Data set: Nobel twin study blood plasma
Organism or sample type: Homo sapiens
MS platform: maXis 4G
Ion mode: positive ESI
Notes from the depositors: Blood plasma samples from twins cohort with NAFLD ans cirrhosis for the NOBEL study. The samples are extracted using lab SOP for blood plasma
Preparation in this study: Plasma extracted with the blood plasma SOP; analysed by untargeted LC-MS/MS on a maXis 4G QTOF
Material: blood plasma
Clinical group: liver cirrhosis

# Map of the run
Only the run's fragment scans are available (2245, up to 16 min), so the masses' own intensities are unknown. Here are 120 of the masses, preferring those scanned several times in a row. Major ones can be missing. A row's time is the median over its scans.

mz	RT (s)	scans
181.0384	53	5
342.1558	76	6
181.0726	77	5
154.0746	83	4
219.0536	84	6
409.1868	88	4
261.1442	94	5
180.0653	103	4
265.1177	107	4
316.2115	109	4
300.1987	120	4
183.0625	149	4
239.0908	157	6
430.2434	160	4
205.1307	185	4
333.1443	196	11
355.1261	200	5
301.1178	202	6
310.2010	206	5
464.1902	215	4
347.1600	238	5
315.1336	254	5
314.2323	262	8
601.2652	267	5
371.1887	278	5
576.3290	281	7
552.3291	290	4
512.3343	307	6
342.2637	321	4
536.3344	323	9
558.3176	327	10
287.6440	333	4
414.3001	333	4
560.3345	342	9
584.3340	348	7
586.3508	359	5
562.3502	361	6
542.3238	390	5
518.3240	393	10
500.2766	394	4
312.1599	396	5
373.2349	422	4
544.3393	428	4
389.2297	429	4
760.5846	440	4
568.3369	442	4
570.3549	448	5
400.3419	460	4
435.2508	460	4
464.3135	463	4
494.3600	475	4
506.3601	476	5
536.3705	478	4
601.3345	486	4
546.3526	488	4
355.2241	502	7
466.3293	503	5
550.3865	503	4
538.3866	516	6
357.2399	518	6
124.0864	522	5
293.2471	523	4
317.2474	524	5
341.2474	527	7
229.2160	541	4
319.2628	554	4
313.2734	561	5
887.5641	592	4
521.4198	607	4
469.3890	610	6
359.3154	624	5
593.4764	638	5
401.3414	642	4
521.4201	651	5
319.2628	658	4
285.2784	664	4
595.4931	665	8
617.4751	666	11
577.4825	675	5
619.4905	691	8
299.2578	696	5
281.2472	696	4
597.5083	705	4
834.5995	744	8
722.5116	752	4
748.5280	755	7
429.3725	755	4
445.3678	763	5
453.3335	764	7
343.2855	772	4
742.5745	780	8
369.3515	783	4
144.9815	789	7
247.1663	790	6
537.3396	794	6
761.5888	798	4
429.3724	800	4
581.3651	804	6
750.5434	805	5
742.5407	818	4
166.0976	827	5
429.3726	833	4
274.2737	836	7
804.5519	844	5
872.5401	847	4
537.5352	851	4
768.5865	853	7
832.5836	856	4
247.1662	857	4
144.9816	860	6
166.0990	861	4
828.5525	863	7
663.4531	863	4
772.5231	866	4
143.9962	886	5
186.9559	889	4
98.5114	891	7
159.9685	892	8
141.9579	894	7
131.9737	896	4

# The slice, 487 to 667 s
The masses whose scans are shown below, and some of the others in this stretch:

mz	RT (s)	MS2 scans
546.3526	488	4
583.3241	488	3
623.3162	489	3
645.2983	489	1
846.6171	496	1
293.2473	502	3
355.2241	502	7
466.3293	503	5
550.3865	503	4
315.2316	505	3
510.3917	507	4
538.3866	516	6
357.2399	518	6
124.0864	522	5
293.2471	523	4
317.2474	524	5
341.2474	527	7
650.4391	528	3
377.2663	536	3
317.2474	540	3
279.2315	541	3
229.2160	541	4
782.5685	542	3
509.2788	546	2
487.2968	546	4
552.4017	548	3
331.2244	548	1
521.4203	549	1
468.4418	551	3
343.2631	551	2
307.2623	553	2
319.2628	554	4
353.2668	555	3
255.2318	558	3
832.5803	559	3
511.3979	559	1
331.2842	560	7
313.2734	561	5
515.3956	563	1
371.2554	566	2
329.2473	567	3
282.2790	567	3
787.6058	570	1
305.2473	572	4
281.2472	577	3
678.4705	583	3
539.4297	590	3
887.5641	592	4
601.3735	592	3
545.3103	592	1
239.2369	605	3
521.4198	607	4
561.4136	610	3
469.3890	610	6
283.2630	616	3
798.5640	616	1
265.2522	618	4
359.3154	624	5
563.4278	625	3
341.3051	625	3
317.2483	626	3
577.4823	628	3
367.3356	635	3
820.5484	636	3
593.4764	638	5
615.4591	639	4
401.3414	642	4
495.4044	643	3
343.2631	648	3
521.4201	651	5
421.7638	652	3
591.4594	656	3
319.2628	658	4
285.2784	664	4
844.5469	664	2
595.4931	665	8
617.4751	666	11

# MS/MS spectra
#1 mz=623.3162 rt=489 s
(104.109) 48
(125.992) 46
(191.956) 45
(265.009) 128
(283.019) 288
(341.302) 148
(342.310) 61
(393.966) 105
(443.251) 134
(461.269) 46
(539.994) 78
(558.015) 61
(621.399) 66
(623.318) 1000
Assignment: Probably PI O-18:0, C27H53O12P, as [M+Na]+.
Peaks: 443.251: C21H41NaO6P+; 461.269: C21H42NaO9+; 623.318: C27H53NaO12P+ (precursor)

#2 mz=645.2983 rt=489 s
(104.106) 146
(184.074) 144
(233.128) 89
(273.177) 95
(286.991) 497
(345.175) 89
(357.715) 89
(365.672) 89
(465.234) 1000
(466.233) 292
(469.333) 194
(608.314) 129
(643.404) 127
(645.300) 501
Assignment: Comes out with scan 1, and together they fit one molecule, C27H53O12P, as [M+Na]+ there and [M+2Na-H]+ here. Without that clue: Mass differences fit C6H12O6 to 465.234. Small ions: 104.106 C5H14NO+.

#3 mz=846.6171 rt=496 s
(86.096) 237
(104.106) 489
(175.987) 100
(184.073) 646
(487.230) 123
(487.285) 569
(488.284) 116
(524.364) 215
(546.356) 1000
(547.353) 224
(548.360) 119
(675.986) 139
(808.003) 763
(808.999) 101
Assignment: Small ions: 104.106 C5H14NO+, 86.096 C5H12N+.

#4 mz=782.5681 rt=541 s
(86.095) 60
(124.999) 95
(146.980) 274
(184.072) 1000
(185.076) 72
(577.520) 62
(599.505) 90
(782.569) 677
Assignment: C42H82NO8P, [M+Na]+: PC 34:1 or an isomer (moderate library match). Belongs to phosphatidylcholine.
Peaks: 86.095: C5H12N+; 146.980: C2H5NaO4P+; 782.569: C42H82NNaO8P+ (precursor)

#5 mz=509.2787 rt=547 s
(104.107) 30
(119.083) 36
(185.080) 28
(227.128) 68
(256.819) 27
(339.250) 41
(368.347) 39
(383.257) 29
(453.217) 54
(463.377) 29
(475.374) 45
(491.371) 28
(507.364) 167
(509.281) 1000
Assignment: Small ions: 104.107 C5H14NO+.

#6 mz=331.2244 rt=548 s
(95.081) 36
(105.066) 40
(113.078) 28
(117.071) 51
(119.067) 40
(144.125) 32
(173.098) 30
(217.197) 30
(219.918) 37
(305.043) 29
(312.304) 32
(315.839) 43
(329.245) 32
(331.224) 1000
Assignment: Ion formula C19H32NaO3+; adduct and structure open. This ion alone may not settle the call.

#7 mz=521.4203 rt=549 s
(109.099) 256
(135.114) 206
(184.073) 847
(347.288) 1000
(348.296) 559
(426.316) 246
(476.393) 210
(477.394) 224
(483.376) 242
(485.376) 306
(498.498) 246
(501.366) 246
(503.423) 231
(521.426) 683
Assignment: No annotation.

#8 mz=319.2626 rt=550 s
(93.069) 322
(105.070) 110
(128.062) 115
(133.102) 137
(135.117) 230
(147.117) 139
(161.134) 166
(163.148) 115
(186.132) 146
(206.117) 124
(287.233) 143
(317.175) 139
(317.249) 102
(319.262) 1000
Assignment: Best ion formula, uncertain: C21H35O2+.

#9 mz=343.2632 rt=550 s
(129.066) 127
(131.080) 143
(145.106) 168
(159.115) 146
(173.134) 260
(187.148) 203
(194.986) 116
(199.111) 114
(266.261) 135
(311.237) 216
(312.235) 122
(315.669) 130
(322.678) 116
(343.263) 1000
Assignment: Best ion formula, uncertain: C23H35O2+.

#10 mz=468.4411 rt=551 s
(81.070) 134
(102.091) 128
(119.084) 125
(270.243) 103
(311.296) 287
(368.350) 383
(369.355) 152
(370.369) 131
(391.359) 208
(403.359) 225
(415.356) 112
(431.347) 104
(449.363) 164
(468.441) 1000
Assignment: Best ion formula, uncertain: C29H58NO3+.

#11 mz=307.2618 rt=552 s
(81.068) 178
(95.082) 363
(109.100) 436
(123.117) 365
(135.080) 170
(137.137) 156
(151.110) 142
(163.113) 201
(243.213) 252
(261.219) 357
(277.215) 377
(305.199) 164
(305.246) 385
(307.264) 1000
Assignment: Mass differences fit C2H6O to 261.219. Small ions: 135.080 C9H11O+, 123.117 C9H15+, 109.100 C8H13+. Candidate ion formulas, none certain: C20H35O2+, score 0.26.

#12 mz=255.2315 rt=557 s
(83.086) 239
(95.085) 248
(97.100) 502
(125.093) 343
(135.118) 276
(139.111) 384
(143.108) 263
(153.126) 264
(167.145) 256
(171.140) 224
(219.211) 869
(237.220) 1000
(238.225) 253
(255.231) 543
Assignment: Ion formula C16H31O2+; adduct and structure open. This scan alone may not settle the call.

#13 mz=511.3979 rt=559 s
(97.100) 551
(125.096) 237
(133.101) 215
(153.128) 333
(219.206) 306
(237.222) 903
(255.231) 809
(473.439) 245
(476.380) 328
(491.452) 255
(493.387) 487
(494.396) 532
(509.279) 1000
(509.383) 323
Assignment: Mass differences fit H2O to 493.387. Small ions: 133.101 C10H13+.

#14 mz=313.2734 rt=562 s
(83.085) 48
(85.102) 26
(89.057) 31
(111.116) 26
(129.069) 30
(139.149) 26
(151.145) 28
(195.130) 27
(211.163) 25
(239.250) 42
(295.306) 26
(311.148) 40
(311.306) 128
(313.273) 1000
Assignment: Best ion formula, uncertain: C19H37O3+.

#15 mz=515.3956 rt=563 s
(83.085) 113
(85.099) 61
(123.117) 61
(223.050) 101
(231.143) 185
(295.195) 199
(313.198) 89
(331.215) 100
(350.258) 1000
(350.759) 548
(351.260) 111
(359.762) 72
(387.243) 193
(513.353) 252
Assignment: Small ions: 123.117 C9H15+, 83.085 C6H11+.

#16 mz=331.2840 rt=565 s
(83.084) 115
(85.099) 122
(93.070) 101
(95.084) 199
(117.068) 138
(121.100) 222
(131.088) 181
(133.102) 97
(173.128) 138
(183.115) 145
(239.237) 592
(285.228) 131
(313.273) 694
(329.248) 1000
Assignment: Ion formula C19H39O4+; adduct and structure open.

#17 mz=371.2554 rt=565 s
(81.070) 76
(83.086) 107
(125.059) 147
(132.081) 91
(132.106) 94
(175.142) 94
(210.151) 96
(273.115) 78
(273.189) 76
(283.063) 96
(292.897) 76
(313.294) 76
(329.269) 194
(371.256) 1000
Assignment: Small ions: 125.059 C7H9O2+, 81.070 C6H9+.

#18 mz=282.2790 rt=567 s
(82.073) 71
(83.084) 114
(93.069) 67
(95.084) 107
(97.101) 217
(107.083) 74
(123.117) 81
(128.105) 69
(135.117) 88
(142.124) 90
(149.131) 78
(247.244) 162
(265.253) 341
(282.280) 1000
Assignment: Small ions: 123.117 C9H15+, 97.101 C7H13+, 95.084 C7H11+, 83.084 C6H11+.

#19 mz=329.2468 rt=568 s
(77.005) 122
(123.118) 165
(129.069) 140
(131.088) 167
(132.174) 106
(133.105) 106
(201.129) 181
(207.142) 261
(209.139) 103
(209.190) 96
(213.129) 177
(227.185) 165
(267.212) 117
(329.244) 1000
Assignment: Best ion formula, uncertain: C22H33O2+.

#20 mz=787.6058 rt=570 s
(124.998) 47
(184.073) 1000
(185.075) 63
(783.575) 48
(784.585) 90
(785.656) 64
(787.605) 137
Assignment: Best ion formula, uncertain: C44H85NO8P+. Class: Glycerophospholipids. What was isolated is the M+1 isotope of that ion.

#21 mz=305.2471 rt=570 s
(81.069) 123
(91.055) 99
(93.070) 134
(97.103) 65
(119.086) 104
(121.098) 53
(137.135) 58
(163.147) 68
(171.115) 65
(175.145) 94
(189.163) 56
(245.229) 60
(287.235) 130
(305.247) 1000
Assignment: Ion formula C20H33O2+; adduct and structure open.

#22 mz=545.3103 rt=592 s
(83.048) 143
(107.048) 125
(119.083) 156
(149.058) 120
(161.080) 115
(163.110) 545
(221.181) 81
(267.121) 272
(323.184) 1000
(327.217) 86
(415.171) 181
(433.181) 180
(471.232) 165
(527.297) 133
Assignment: Ion formula C31H45O8+; adduct and structure open.
Peaks: 107.048: C7H7O+; 149.058: C9H9O2+; 161.080: C7H13O4+; 163.110: C11H15O+; 267.121: C14H19O5+; 323.184: C18H27O5+; 415.171: C23H27O7+; 527.297: C31H43O7+ loss of H2O
Candidates for C31H44O8 [M+H]+, with the chance of each: CC(C)(C)c1cc(CCC(=O)OCC(CO)(CO)COC(=O)CCc2ccc(O)c(C(C)(C)C)c2)ccc1O 0.22; CC1=CCC2CC(CC3(CCC(C)C(C)O3)O2)OC(=O)C2C=C(C)C(O)C3OC(O)C(=CC=CC(C)C1)C23O 0.09; CC1=CCC2CC(CC3(CCC(C)C(C)O3)O2)OC(=O)C2C=C(C)C(O)C(O)C2(O)C(C=O)=CC=CC(C)C1 0.08; something else 0.61

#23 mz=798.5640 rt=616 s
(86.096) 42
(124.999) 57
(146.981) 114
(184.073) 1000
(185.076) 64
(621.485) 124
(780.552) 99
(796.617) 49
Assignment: Lipid PC 36:4;O (C44H80NO9P, [M+H]+); chains and positions are not fixed.
Peaks: 86.096: C5H12N+; 124.999: C2H6O4P+; 184.073: C5H15NO4P+; 780.552: C44H79NO8P+ loss of H2O

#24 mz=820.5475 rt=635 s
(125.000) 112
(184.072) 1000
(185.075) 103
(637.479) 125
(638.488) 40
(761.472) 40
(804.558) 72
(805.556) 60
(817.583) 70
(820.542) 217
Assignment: Ion formula C44H80NNaO9P+; adduct and structure open. Class: Glycerophospholipids. This ion alone may not settle the call.
Peaks: 761.472: C41H71NaO9P+ loss of C3H9N; 820.542: C44H80NNaO9P+ (precursor)

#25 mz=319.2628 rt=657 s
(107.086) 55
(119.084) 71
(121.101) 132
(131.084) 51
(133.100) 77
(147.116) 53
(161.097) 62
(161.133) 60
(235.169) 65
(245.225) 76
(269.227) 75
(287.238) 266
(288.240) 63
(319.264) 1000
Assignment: Small ions: 147.116 C11H15+, 133.100 C10H13+, 131.084 C10H11+, 121.101 C9H13+, 119.084 C9H11+.

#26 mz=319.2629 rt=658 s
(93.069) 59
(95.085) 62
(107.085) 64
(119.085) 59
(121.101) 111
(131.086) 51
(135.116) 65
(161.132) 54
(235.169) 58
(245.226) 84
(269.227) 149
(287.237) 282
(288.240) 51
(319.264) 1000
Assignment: Small ions: 161.132 C12H17+, 135.116 C10H15+, 121.101 C9H13+, 119.085 C9H11+, 107.085 C8H11+, 95.085 C7H11+.

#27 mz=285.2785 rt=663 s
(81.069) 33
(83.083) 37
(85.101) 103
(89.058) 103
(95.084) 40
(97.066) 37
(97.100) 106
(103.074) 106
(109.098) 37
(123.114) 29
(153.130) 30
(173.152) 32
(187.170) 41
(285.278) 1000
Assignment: Ion formula C18H37O2+; adduct and structure open.

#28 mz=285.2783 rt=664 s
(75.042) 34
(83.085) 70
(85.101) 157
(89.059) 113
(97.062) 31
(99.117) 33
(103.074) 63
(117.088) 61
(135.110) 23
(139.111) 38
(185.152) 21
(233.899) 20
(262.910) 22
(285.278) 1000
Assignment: C18H37O2+; most likely C18H36O2 as [M+H]+. No structure assigned. Class: Fatty Acyls.
Peaks: 83.085: C6H11+; 85.101: C6H13+; 99.117: C7H15+; 103.074: C5H11O2+; 139.111: C9H15O+; 185.152: C11H21O2+; 285.278: C18H37O2+ (precursor)
Candidates for C18H36O2 [M+H]+, with the chance of each: stearic acid, CCCCCCCCCCCCCCCCCC(=O)O 0.26; ethyl hexadecanoate, CCCCCCCCCCCCCCCC(=O)OCC 0.10; 7,15-dimethylhexadecanoic acid, CC(C)CCCCCCCC(C)CCCCCC(=O)O 0.07; 10,15-dimethylhexadecanoic acid, CC(C)CCCCC(C)CCCCCCCCC(=O)O 0.03; something else 0.54

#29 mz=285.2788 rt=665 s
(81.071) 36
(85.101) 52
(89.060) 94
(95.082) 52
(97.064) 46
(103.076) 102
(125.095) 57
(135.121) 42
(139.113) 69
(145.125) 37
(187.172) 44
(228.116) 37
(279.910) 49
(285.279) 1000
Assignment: Ion formula C18H37O2+; adduct and structure open.

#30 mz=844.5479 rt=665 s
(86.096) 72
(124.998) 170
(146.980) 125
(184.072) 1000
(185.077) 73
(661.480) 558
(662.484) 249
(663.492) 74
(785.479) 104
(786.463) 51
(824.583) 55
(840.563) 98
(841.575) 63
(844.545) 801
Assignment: Best ion formula, uncertain: C46H80NNaO9P+. Class: Glycerophospholipids. This ion alone may not settle the call.
Peaks: 86.096: C5H12N+; 146.980: C2H5NaO4P+; 786.463: C42H70NNaO9P+ loss of C4H10; 844.545: C46H80NNaO9P+ (precursor)

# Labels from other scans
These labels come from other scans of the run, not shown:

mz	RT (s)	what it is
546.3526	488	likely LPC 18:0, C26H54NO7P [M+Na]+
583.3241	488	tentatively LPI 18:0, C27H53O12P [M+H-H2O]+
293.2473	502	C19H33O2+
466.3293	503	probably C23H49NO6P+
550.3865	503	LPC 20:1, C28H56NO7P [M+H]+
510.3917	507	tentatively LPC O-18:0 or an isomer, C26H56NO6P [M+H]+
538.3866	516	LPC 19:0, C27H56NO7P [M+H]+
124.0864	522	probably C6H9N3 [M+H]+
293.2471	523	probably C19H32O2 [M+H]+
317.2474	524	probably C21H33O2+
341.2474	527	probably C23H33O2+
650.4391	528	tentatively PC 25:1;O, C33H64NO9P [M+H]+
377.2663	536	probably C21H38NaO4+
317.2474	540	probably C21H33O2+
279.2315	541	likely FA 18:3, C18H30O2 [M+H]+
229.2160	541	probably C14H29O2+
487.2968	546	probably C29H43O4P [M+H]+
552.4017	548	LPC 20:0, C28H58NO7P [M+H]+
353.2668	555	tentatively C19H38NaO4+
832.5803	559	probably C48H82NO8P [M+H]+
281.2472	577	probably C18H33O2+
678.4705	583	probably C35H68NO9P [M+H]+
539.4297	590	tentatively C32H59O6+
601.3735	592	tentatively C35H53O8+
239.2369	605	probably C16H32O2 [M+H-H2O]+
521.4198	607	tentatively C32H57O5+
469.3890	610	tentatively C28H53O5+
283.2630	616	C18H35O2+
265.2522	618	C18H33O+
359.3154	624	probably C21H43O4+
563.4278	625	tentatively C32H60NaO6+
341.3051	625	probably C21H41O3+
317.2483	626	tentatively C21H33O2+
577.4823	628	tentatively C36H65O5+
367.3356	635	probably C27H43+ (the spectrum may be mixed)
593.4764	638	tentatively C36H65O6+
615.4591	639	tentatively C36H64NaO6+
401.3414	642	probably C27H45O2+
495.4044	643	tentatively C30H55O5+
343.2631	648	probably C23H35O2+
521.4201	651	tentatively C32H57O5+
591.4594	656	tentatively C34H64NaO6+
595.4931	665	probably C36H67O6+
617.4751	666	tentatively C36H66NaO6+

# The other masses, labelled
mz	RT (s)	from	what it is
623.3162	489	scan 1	likely PI O-18:0, C27H53O12P [M+Na]+
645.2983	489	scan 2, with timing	probably [M+2Na-H]+ of the molecule that gives 623.3162 (likely PI O-18:0)
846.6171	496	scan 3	unknown
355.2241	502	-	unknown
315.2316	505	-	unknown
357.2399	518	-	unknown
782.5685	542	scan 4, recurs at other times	tentatively PC 34:1 or an isomer, C42H82NO8P [M+Na]+ (perhaps background, or a peak's tail)
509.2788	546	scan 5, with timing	probably [M+Na]+ of the molecule that gives 487.2968 (C29H43O4P)
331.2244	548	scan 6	probably C19H32NaO3+
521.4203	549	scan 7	unknown
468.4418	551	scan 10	tentatively C29H58NO3+
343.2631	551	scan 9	tentatively C23H35O2+
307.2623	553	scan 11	unknown
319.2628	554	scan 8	tentatively C21H35O2+
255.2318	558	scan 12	probably C16H31O2+
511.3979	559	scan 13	unknown
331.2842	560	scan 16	probably C19H39O4+
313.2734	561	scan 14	tentatively C19H37O3+
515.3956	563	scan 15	unknown
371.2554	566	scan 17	unknown
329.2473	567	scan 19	tentatively C22H33O2+
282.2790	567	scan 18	unknown
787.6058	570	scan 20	perhaps an isotope peak of C44H85NO8P+
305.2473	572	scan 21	probably C20H33O2+
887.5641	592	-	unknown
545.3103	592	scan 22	C31H45O8+
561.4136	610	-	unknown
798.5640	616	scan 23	PC 36:4;O, C44H80NO9P [M+H]+
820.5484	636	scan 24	probably C44H80NNaO9P+
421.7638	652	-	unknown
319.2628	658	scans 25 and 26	unknown
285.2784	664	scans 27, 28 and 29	probably C18H36O2 [M+H]+
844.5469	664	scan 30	tentatively C46H80NNaO9P+

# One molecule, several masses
- At 489 s, 2 masses probably come from one molecule, likely PI O-18:0 (C27H53O12P): 623.3162 [M+Na]+ and 645.2983 [M+2Na-H]+.
- At 546 s, 2 masses probably come from one molecule, C29H43O4P: 487.2968 [M+H]+ and 509.2788 [M+Na]+.